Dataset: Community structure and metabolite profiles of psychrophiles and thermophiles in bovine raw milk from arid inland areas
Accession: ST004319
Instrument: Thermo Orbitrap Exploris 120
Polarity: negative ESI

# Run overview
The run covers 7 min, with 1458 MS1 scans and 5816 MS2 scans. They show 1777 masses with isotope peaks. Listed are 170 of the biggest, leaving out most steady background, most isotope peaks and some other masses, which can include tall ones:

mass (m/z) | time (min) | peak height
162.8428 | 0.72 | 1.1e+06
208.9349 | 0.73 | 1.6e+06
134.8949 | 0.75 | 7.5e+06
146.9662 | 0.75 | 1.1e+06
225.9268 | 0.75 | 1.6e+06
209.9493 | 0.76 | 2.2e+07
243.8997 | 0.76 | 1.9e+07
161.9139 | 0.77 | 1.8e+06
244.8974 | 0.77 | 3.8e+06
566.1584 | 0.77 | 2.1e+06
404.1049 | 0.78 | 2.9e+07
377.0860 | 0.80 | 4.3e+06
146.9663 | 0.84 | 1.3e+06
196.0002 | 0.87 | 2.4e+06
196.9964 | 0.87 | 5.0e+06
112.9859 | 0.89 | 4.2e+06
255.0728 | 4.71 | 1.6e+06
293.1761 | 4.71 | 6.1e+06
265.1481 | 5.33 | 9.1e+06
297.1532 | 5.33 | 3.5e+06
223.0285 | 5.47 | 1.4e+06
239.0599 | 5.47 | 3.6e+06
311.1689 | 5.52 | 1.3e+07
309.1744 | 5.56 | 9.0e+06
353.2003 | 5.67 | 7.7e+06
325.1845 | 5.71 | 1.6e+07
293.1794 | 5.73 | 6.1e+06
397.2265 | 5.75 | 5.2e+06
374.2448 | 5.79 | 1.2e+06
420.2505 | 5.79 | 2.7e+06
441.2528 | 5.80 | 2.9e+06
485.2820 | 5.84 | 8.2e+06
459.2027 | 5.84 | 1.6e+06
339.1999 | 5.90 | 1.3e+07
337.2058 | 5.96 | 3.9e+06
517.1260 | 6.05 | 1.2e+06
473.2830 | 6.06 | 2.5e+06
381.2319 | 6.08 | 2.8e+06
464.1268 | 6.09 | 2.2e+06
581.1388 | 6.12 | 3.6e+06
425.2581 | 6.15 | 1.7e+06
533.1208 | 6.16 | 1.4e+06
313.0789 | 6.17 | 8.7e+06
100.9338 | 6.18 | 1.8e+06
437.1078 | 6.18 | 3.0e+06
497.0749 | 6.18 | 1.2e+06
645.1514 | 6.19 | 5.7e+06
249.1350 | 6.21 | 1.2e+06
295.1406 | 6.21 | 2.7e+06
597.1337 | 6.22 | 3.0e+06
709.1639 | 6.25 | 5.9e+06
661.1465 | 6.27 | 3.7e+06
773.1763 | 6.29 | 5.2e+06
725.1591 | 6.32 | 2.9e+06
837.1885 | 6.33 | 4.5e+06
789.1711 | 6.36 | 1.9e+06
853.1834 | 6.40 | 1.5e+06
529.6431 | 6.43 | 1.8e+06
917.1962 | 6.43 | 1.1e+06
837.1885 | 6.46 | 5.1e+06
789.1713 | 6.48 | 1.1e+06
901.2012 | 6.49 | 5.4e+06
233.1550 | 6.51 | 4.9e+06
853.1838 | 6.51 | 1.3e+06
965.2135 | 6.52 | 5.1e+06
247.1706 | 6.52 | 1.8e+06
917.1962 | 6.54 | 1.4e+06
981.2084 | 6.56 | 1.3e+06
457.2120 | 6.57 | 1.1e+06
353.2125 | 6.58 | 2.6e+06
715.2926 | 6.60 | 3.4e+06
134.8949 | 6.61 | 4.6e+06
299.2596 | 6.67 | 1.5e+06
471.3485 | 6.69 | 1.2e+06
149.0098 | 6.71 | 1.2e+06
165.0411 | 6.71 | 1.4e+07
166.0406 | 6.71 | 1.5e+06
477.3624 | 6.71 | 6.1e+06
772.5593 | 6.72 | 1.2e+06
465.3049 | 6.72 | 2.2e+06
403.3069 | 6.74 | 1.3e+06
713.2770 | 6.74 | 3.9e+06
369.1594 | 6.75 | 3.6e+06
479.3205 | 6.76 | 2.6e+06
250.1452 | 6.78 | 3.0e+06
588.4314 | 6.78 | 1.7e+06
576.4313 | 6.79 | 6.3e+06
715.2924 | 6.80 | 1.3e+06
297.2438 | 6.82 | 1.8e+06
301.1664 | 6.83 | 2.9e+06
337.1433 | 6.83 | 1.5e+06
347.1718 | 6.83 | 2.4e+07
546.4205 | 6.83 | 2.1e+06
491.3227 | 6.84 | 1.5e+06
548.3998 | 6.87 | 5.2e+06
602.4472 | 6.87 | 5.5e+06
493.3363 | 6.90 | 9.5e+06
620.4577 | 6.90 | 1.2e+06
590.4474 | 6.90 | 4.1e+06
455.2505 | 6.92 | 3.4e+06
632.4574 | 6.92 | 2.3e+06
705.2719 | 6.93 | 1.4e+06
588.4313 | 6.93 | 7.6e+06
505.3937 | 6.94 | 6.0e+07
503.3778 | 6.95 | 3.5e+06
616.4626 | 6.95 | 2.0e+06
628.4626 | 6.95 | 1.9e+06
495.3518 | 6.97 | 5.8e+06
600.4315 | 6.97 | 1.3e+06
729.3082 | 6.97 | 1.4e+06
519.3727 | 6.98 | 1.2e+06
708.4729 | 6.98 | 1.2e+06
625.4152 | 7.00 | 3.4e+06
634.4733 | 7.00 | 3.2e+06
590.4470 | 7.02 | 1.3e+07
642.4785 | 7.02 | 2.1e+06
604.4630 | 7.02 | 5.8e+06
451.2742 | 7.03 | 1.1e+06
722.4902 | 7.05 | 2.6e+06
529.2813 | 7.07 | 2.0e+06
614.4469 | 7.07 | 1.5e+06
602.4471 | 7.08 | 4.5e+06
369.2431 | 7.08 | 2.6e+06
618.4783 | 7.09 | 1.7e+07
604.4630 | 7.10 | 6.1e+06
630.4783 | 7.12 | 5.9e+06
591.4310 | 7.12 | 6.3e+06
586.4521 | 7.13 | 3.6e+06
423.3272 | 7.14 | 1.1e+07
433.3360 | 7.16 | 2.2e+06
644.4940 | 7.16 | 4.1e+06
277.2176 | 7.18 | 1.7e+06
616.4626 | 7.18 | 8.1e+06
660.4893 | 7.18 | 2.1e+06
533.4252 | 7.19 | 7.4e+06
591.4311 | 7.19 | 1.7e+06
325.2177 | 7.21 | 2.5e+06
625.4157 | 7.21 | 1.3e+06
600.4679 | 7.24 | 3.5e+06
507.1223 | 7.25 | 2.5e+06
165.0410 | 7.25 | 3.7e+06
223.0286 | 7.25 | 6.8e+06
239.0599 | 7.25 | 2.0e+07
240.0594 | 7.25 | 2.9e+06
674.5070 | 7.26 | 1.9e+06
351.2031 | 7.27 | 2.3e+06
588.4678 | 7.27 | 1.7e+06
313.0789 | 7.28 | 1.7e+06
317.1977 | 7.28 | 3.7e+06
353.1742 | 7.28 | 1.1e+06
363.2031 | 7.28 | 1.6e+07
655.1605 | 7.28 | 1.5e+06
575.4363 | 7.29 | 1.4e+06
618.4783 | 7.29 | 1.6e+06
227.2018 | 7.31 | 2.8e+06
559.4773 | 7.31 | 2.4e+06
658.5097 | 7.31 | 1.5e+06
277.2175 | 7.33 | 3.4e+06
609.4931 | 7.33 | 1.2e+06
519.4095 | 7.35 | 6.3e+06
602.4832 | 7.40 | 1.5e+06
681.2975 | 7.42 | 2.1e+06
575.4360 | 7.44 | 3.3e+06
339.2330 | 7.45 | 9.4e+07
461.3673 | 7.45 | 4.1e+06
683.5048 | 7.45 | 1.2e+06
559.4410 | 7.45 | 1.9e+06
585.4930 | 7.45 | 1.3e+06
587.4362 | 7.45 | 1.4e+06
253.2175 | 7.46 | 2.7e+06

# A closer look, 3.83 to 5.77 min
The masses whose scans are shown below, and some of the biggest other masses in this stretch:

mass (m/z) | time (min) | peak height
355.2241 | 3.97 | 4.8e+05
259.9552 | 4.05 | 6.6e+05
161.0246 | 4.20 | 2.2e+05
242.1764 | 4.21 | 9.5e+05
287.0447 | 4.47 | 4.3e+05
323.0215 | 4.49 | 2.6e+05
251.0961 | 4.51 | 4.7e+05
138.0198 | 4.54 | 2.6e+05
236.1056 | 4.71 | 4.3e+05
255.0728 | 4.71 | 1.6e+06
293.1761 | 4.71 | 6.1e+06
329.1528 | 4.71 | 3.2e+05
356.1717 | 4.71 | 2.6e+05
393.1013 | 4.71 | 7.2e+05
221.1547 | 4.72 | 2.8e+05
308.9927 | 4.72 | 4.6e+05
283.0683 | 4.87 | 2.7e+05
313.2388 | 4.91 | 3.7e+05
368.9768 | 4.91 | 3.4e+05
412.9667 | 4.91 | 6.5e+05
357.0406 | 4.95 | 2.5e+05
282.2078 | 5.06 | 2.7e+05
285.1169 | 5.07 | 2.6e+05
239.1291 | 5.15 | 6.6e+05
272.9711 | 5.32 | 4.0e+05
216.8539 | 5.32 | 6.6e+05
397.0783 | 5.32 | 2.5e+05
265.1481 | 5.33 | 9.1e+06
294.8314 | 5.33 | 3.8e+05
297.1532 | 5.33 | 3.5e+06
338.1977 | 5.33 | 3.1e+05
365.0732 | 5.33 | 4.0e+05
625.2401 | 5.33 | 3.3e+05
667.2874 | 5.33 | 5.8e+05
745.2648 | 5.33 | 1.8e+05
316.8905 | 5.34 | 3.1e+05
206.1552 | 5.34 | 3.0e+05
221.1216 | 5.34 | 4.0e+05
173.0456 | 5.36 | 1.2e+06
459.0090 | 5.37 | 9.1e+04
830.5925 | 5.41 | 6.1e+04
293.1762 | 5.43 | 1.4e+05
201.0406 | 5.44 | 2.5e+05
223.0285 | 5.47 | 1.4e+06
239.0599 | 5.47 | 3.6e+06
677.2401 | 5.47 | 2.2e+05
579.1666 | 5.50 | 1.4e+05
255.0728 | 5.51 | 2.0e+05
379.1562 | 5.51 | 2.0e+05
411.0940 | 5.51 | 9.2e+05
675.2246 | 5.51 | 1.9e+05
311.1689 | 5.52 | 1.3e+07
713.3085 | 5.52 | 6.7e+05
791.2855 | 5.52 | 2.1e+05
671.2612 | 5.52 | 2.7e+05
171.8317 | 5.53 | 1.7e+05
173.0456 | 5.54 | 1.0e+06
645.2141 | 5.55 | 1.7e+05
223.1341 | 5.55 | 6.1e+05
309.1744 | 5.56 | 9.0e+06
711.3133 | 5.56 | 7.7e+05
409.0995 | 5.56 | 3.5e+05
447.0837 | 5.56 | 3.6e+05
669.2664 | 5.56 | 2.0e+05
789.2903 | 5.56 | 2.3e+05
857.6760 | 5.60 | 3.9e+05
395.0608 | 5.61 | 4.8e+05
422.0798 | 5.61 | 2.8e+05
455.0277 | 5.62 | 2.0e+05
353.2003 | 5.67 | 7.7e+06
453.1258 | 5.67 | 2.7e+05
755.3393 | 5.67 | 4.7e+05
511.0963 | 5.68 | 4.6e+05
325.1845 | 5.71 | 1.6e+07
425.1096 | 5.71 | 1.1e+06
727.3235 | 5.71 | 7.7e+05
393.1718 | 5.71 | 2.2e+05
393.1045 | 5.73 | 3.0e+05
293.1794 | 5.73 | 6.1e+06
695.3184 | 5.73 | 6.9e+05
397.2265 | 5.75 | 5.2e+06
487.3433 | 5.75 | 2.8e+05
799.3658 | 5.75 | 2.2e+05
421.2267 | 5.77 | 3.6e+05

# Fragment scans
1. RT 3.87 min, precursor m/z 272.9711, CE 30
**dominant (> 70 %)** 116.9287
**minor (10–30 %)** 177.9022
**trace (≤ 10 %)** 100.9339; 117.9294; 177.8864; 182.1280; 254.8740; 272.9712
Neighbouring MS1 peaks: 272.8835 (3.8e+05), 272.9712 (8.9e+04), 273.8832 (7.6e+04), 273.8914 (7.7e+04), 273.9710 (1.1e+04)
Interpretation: Likely inorganic or metal-containing ion. Confidence 0.80. The spectrum may be mixed.

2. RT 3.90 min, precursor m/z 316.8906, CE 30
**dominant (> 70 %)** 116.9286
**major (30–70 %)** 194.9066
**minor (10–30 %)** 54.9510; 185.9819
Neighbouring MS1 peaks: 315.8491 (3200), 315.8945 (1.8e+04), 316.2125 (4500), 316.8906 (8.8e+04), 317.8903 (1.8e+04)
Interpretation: Likely inorganic or metal-containing ion. Confidence 0.65.

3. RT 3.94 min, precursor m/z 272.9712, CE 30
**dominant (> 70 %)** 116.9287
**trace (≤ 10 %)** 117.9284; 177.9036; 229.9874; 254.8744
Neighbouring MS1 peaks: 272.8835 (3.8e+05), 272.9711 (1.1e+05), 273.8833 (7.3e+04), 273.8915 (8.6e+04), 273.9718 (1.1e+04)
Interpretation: Likely inorganic or metal-containing ion. Confidence 0.80. The spectrum may be mixed.

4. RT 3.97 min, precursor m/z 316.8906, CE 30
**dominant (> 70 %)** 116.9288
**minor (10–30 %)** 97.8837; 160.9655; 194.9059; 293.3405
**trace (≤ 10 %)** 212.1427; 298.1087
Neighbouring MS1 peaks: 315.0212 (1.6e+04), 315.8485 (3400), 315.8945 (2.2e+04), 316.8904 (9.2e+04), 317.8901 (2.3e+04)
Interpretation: Likely inorganic or metal-containing ion. Confidence 0.65.

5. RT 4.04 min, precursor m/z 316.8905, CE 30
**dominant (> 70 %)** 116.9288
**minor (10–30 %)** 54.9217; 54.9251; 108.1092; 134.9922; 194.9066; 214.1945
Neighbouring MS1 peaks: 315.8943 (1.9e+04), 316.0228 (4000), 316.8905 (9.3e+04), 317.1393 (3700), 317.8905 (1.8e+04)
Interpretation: Likely inorganic or metal-containing ion. A better scan would help confirm this. Confidence 0.78.

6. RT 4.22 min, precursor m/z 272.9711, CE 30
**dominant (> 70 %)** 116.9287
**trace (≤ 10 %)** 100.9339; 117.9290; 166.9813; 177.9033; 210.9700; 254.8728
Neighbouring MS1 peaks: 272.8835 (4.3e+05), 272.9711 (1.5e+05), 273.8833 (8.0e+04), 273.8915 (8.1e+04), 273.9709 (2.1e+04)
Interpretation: Likely inorganic or metal-containing ion. Confidence 0.80. The spectrum may be mixed.

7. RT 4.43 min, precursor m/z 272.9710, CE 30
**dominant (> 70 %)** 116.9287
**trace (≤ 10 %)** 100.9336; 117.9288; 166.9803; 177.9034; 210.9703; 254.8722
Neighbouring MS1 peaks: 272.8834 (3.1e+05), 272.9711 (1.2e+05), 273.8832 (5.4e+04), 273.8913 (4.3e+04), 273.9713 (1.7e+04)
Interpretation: Likely inorganic or metal-containing ion. Confidence 0.80. The spectrum may be mixed.

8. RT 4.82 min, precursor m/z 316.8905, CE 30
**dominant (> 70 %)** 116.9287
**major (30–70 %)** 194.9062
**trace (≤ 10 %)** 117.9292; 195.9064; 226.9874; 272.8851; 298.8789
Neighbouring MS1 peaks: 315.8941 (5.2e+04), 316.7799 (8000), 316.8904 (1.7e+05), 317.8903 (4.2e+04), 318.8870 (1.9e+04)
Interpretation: Likely inorganic or metal-containing ion. Confidence 0.80.

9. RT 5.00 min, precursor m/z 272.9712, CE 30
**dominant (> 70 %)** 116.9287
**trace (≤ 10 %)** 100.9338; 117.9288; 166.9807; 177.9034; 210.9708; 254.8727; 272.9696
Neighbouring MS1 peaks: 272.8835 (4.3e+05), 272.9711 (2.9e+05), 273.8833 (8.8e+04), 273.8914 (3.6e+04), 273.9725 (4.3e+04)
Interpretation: Likely inorganic or metal-containing ion. Confidence 0.80. The spectrum may be mixed.

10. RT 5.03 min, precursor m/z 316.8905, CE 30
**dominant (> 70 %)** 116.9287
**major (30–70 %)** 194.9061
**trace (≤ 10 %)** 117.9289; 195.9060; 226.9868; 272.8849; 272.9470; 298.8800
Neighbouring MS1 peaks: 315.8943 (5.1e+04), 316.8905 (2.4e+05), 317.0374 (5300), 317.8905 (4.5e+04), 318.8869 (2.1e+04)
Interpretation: Likely inorganic or metal-containing ion. Confidence 0.80.

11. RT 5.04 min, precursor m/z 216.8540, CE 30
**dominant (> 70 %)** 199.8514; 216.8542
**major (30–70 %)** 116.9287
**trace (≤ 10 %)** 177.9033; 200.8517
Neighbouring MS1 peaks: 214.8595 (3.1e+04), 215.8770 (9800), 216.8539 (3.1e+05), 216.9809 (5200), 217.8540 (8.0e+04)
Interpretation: Likely inorganic or metal-containing ion. Confidence 0.80.

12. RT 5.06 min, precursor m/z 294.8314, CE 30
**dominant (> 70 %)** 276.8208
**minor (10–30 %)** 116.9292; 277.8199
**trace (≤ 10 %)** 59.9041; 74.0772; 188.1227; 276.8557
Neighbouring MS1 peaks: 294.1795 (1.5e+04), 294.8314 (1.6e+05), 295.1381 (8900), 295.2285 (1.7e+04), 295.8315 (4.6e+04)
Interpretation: Likely inorganic or metal-containing ion. Confidence 0.80.

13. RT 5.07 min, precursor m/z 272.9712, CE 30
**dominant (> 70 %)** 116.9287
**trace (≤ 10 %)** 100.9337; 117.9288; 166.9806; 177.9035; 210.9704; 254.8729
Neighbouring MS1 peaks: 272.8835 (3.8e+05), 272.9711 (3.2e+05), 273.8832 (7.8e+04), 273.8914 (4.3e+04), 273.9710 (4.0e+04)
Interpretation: Likely inorganic or metal-containing ion. Confidence 0.80. The spectrum may be mixed.

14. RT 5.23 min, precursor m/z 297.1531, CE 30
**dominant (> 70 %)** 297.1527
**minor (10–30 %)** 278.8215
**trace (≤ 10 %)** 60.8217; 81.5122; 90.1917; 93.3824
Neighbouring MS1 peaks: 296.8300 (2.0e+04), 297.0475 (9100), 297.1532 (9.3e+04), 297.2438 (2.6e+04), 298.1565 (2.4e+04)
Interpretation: Best ion formula, uncertain: C16H25O3S-. A better scan would help confirm this.

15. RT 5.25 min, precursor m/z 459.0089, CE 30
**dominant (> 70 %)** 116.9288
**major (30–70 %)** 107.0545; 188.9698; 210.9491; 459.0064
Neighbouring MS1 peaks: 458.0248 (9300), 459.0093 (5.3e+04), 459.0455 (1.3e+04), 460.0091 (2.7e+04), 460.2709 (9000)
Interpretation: Likely inorganic or metal-containing ion. Confidence 0.65.

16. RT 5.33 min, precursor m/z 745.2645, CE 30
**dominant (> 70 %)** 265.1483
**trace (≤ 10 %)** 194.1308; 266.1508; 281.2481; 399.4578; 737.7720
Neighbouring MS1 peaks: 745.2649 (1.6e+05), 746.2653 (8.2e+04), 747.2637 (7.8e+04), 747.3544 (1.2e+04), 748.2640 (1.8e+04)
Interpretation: Candidate ion formulas, none certain: C27H45N4O20-, score 0.56. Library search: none.

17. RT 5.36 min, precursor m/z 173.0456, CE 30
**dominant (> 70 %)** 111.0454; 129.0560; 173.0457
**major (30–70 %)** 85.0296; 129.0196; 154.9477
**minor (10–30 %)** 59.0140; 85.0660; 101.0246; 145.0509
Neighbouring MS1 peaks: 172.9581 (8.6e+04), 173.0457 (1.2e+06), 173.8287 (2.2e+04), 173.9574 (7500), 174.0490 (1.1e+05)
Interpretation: The ion is C7H9O5-. Confidence 1.00.
Peaks: 59.0140 = C2H3O2- loss of C5H6O3; 85.0296 = C4H5O2- loss of C3H4O3; 85.0660 = C5H9O- loss of C2O4; 101.0246 = C4H5O3- loss of C3H4O2; 111.0454 = C6H7O2- loss of CH2O3; 129.0196 = C5H5O4- loss of C2H4O; 129.0560 = C6H9O3- loss of CO2; 145.0509 = C6H9O4- loss of CO; 173.0457 = precursor

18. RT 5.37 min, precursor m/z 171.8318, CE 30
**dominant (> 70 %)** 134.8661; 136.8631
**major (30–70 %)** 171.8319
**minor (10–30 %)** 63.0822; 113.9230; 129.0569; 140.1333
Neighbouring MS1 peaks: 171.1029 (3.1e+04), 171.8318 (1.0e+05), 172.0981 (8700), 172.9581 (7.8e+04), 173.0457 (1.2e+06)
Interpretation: Likely inorganic or metal-containing ion. A better scan would help confirm this. Confidence 0.78.

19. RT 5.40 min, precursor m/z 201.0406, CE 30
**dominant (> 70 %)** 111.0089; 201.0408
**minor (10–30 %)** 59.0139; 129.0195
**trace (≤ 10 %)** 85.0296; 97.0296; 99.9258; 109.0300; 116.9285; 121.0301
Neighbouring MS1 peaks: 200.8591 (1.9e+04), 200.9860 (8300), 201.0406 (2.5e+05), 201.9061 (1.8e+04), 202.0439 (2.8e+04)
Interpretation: The ion is C8H9O6-. Confidence 1.00.
Peaks: 59.0139 = C2H3O2- loss of C6H6O4; 85.0296 = C4H5O2- loss of C4H4O4; 97.0296 = C5H5O2- loss of C3H4O4; 109.0300 = C6H5O2- loss of C2H4O4; 111.0089 = C5H3O3- loss of C3H6O3; 121.0301 = C7H5O2- loss of CH4O4; 129.0195 = C5H5O4- loss of C3H4O2; 201.0408 = precursor

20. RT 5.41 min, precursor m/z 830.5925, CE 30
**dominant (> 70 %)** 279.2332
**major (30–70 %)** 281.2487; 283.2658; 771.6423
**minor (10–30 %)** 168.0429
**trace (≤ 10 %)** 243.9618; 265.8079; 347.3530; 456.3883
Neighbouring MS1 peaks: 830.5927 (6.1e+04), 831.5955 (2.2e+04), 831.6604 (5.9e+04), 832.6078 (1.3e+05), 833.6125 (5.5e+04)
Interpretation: C45H85NO10P-; most likely C44H84NO8P as [M+HCOO]-. No structure assigned. Confidence 0.96.
Peaks: 168.0429 = C4H11NO4P-; 279.2332 = C18H31O2-; 281.2487 = C18H33O2-; 283.2658 = C18H35O2-

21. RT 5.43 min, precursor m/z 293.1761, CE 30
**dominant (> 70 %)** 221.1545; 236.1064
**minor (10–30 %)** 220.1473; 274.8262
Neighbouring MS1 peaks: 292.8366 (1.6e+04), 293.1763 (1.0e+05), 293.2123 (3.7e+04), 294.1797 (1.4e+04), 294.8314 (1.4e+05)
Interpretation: C17H25O4-; most likely C17H26O4 as [M-H]-. No structure assigned. Confidence 0.98.
Peaks: 220.1473 = C14H20O2-•; 221.1545 = C14H21O2- loss of C3H4O2; 236.1064 = C13H16O4-•
Candidates for C17H26O4 [M-H]-, with the chance of each: 0.36 CC(C)(C)C1=CC(O)(CCC(=O)O)C=C(C(C)(C)C)C1=O; 0.04 CCOC(=O)C1=CC(O)(C(C)(C)C)C(=O)C(C(C)(C)C)=C1; 0.04 (3,5-ditert-butyl-4-hydroxyphenyl) 3-hydroxypropanoate, CC(C)(C)c1cc(OC(=O)CCO)cc(C(C)(C)C)c1O; 0.56 not listed

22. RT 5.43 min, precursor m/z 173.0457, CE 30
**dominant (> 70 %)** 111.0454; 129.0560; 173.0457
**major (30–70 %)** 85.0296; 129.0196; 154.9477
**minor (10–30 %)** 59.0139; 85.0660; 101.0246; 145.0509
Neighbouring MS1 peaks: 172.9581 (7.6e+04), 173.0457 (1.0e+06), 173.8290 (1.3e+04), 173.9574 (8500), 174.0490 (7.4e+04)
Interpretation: The ion is C7H9O5-. Confidence 1.00.
Peaks: 59.0139 = C2H3O2- loss of C5H6O3; 85.0296 = C4H5O2- loss of C3H4O3; 85.0660 = C5H9O- loss of C2O4; 101.0246 = C4H5O3- loss of C3H4O2; 111.0454 = C6H7O2- loss of CH2O3; 129.0196 = C5H5O4- loss of C2H4O; 129.0560 = C6H9O3- loss of CO2; 145.0509 = C6H9O4- loss of CO; 173.0457 = precursor

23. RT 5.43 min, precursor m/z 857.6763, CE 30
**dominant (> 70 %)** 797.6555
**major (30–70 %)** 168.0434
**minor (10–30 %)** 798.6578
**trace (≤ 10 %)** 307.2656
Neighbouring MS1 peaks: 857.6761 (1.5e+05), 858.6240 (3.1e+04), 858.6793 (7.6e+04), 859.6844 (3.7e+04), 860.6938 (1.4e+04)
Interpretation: [M+HCOO]- of SM 42:2;O2, C47H93N2O6P (rule-based lipid annotation).
Peaks: 168.0434 = C4H11NO4P-; 797.6555 = C46H90N2O6P- loss of C2H4O2

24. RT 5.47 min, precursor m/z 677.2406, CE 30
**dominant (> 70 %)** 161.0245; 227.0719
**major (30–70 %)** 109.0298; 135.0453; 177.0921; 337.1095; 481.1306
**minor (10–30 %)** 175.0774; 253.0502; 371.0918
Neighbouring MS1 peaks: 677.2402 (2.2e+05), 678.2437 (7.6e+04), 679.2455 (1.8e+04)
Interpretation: [M-H]- of C40H38O10; a weak lead is CC(C)=CCc1c(O)ccc(C(=O)C2C(c3c(O)ccc(C(=O)C=Cc4ccc(O)cc4O)c3O)C=C(C)CC2c2ccc(O)cc2O)c1O or something close to it. Confidence 0.51.
Peaks: 109.0298 = C6H5O2-; 135.0453 = C8H7O2-; 161.0245 = C9H5O3-; 175.0774 = C11H11O2-; 177.0921 = C11H13O2-; 227.0719 = C14H11O3-; 253.0502 = C15H9O4-; 337.1095 = C20H17O5-; 371.0918 = C23H15O5-; 481.1306 = C29H21O7- loss of C11H16O3
Candidates for C40H38O10 [M-H]-, with the chance of each: 0.06 CC(C)=CCc1c(O)ccc(C(=O)C2C(c3c(O)ccc(C(=O)C=Cc4ccc(O)cc4O)c3O)C=C(C)CC2c2ccc(O)cc2O)c1O; 0.06 CC(C)=CCc1c(O)ccc(C(=O)C2C(c3c(O)ccc(C4CC(=O)c5ccc(O)cc5O4)c3O)C=C(C)CC2c2ccc(O)cc2O)c1O; 0.88 not listed

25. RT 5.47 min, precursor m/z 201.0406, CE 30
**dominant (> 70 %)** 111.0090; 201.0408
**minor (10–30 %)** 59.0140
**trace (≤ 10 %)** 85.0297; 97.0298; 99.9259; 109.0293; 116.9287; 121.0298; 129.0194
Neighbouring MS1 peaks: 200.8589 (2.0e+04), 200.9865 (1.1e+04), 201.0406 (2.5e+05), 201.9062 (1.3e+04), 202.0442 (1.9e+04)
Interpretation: The ion is C8H9O6-. Confidence 1.00.
Peaks: 59.0140 = C2H3O2- loss of C6H6O4; 85.0297 = C4H5O2- loss of C4H4O4; 97.0298 = C5H5O2- loss of C3H4O4; 109.0293 = C6H5O2- loss of C2H4O4; 111.0090 = C5H3O3- loss of C3H6O3; 121.0298 = C7H5O2- loss of CH4O4; 129.0194 = C5H5O4- loss of C3H4O2; 201.0408 = precursor

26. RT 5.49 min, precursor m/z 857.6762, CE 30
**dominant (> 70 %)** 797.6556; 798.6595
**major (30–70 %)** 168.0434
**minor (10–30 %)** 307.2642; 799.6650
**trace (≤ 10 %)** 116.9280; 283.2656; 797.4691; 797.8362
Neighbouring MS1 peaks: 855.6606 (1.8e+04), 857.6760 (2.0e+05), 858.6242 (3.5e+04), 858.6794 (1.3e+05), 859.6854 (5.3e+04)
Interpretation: Lipid: SM 42:2;O2 (C47H93N2O6P, [M+HCOO]-). Sum composition; the individual chains are not resolved.
Peaks: 168.0434 = C4H11NO4P-; 283.2656 = C18H35O2-; 307.2642 = C20H35O2-; 797.6556 = C46H90N2O6P- loss of C2H4O2

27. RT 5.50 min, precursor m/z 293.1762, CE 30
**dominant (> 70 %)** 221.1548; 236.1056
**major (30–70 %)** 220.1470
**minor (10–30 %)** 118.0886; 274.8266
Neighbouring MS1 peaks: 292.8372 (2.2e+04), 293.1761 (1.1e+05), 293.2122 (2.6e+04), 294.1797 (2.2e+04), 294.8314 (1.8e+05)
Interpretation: The ion is C17H25O4-. Confidence 1.00. Class: Prenol lipids.
Peaks: 220.1470 = C14H20O2-•; 221.1548 = C14H21O2- loss of C3H4O2; 236.1056 = C13H16O4-•

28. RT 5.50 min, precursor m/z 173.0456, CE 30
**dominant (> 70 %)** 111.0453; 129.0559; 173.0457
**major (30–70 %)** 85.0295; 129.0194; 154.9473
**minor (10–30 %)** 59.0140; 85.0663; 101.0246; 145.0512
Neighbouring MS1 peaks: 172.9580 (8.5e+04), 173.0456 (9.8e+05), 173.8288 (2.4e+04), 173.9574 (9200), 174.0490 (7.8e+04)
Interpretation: The ion is C7H9O5-. Confidence 1.00.
Peaks: 59.0140 = C2H3O2- loss of C5H6O3; 85.0295 = C4H5O2- loss of C3H4O3; 85.0663 = C5H9O- loss of C2O4; 101.0246 = C4H5O3- loss of C3H4O2; 111.0453 = C6H7O2- loss of CH2O3; 129.0194 = C5H5O4- loss of C2H4O; 129.0559 = C6H9O3- loss of CO2; 145.0512 = C6H9O4- loss of CO; 173.0457 = precursor

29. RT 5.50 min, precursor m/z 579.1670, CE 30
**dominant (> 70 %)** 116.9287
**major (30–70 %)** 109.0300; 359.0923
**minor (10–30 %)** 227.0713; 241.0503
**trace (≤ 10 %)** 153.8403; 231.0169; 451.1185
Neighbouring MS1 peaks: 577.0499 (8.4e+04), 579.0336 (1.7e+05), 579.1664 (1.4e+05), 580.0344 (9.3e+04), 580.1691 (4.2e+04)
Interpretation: Best ion formula, uncertain: C34H27O9-. Confidence 0.74. The spectrum may be mixed.
Peaks: 109.0300 = C6H5O2-; 227.0713 = C14H11O3-; 241.0503 = C14H9O4-; 359.0923 = C22H15O5-; 451.1185 = C28H19O6- loss of C6H8O3

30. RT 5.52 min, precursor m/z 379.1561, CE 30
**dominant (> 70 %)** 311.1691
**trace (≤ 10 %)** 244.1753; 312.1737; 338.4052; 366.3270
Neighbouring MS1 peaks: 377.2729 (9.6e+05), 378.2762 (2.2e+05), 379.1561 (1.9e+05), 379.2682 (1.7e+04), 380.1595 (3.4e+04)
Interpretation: Best ion formula, uncertain: C23H23O5-. Much of the strong signal is not assigned to this ion.

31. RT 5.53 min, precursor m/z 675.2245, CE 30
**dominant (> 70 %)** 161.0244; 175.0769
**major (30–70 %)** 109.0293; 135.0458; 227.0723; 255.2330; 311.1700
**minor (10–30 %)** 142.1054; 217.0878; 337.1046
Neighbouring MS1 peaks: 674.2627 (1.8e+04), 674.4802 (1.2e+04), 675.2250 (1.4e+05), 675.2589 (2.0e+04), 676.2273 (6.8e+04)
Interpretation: Best ion formula, uncertain: C40H35O10-. Confidence 0.73.
Peaks: 109.0293 = C6H5O2-; 135.0458 = C8H7O2-; 161.0244 = C9H5O3-; 175.0769 = C11H11O2-; 217.0878 = C13H13O3-; 227.0723 = C14H11O3-
Candidates for C40H36O10 [M-H]-, with the chance of each: 0.15 CC1=CC(c2c(O)ccc(C(=O)C=Cc3ccc(O)cc3O)c2O)C(C(=O)c2ccc3c(c2O)C=CC(C)(C)O3)C(c2ccc(O)cc2O)C1; 0.85 not listed

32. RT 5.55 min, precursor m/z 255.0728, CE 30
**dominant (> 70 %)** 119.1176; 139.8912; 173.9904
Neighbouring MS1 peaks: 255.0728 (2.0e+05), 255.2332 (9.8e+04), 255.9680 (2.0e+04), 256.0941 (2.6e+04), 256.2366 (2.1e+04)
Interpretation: Best ion formula, uncertain: C8H15O9-.

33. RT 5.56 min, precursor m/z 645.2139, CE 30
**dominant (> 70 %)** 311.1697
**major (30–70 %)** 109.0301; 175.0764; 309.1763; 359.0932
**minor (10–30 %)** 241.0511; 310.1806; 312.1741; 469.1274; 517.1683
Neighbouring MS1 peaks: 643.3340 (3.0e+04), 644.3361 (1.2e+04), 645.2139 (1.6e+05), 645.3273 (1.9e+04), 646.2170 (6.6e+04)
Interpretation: Best ion formula, uncertain: C39H33O9-.

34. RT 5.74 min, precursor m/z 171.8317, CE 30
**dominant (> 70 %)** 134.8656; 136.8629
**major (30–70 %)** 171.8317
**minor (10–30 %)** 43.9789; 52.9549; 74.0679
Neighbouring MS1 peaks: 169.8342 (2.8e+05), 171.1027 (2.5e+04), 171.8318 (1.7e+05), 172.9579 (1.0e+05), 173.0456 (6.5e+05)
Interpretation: Likely inorganic or metal-containing ion. A better scan would help confirm this. Confidence 0.78.

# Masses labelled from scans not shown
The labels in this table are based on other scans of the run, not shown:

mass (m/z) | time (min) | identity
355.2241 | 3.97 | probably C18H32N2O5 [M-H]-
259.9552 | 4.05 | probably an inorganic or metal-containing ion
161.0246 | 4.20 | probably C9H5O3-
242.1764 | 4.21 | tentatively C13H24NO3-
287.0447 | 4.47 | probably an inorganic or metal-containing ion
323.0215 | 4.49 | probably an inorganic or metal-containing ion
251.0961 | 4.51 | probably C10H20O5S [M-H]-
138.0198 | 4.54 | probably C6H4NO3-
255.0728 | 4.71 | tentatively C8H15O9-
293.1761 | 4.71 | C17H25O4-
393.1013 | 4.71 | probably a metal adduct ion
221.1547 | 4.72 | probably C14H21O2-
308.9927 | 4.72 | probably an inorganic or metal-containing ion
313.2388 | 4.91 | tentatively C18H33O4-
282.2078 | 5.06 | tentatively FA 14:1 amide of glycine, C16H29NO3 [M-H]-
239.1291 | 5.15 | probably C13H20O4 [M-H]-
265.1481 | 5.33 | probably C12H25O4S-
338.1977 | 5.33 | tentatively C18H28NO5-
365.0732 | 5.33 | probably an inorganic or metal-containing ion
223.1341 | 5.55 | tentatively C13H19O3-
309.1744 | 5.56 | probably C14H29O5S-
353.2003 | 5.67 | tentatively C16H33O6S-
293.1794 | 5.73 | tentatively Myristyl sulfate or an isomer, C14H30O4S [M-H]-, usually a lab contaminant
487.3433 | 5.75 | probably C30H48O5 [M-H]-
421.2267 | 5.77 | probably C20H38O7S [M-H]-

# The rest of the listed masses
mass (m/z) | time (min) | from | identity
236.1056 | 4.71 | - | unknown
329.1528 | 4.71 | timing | probably [M+Cl]- of the molecule that gives 293.1761 (C17H26O4)
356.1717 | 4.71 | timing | probably [M+NO3]- of the molecule that gives 293.1761 (C17H26O4)
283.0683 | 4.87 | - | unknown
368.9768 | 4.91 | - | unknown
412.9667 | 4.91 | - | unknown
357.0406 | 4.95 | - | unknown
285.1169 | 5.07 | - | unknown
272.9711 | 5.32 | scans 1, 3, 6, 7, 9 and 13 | probably an inorganic or metal-containing ion
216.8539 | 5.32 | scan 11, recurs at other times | probably an inorganic or metal-containing ion (perhaps background, or a peak's tail)
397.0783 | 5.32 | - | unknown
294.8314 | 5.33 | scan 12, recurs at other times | probably an inorganic or metal-containing ion (perhaps background, or a peak's tail)
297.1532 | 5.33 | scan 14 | tentatively C16H25O3S-
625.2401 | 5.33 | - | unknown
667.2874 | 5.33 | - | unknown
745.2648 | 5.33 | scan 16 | unknown
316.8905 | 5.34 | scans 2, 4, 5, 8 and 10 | probably an inorganic or metal-containing ion
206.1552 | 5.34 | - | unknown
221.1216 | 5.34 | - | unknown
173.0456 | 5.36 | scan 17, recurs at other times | C7H9O5- (perhaps background, or a peak's tail)
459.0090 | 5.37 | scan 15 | probably an inorganic or metal-containing ion
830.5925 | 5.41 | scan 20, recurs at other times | probably C44H84NO8P [M+HCOO]- (perhaps background, or a peak's tail)
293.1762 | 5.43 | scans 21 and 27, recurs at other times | probably C17H26O4 [M-H]- (perhaps background, or a peak's tail)
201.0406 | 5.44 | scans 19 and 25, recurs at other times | C8H9O6- (perhaps background, or a peak's tail)
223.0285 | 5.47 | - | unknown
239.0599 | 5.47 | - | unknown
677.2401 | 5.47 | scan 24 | tentatively CC(C)=CCc1c(O)ccc(C(=O)C2C(c3c(O)ccc(C(=O)C=Cc4ccc(O)cc4O)c3O)C=C(C)CC2c2ccc(O)cc2O)c1O or an isomer, C40H38O10 [M-H]-
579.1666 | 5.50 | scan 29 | tentatively C34H27O9- (the spectrum may be mixed)
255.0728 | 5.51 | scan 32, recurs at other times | tentatively C8H15O9- (perhaps background, or a peak's tail)
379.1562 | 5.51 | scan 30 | tentatively C23H23O5- (the spectrum may be mixed)
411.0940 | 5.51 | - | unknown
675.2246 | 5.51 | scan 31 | tentatively C40H35O10-
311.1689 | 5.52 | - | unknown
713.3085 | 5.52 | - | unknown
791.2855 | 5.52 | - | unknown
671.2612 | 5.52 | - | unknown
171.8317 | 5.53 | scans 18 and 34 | probably an inorganic or metal-containing ion
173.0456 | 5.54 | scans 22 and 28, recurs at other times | C7H9O5- (perhaps background, or a peak's tail)
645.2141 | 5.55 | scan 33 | tentatively C39H33O9-
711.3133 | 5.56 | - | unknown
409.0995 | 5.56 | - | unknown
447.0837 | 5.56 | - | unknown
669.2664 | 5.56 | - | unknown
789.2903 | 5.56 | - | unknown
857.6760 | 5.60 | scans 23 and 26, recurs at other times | SM 42:2;O2, C47H93N2O6P [M+HCOO]- (perhaps background, or a peak's tail)
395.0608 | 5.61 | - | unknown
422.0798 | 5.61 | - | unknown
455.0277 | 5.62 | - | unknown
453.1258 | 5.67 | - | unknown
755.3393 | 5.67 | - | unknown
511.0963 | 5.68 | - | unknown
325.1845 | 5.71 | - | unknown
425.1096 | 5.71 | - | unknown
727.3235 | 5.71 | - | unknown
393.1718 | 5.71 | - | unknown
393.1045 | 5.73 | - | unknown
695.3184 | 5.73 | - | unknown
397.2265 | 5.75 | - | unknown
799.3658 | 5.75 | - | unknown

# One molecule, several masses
- At 4.71 min, 3 masses probably come from one molecule, C17H26O4: 293.1761 [M-H]-, 329.1528 [M+Cl]- and 356.1717 [M+NO3]-.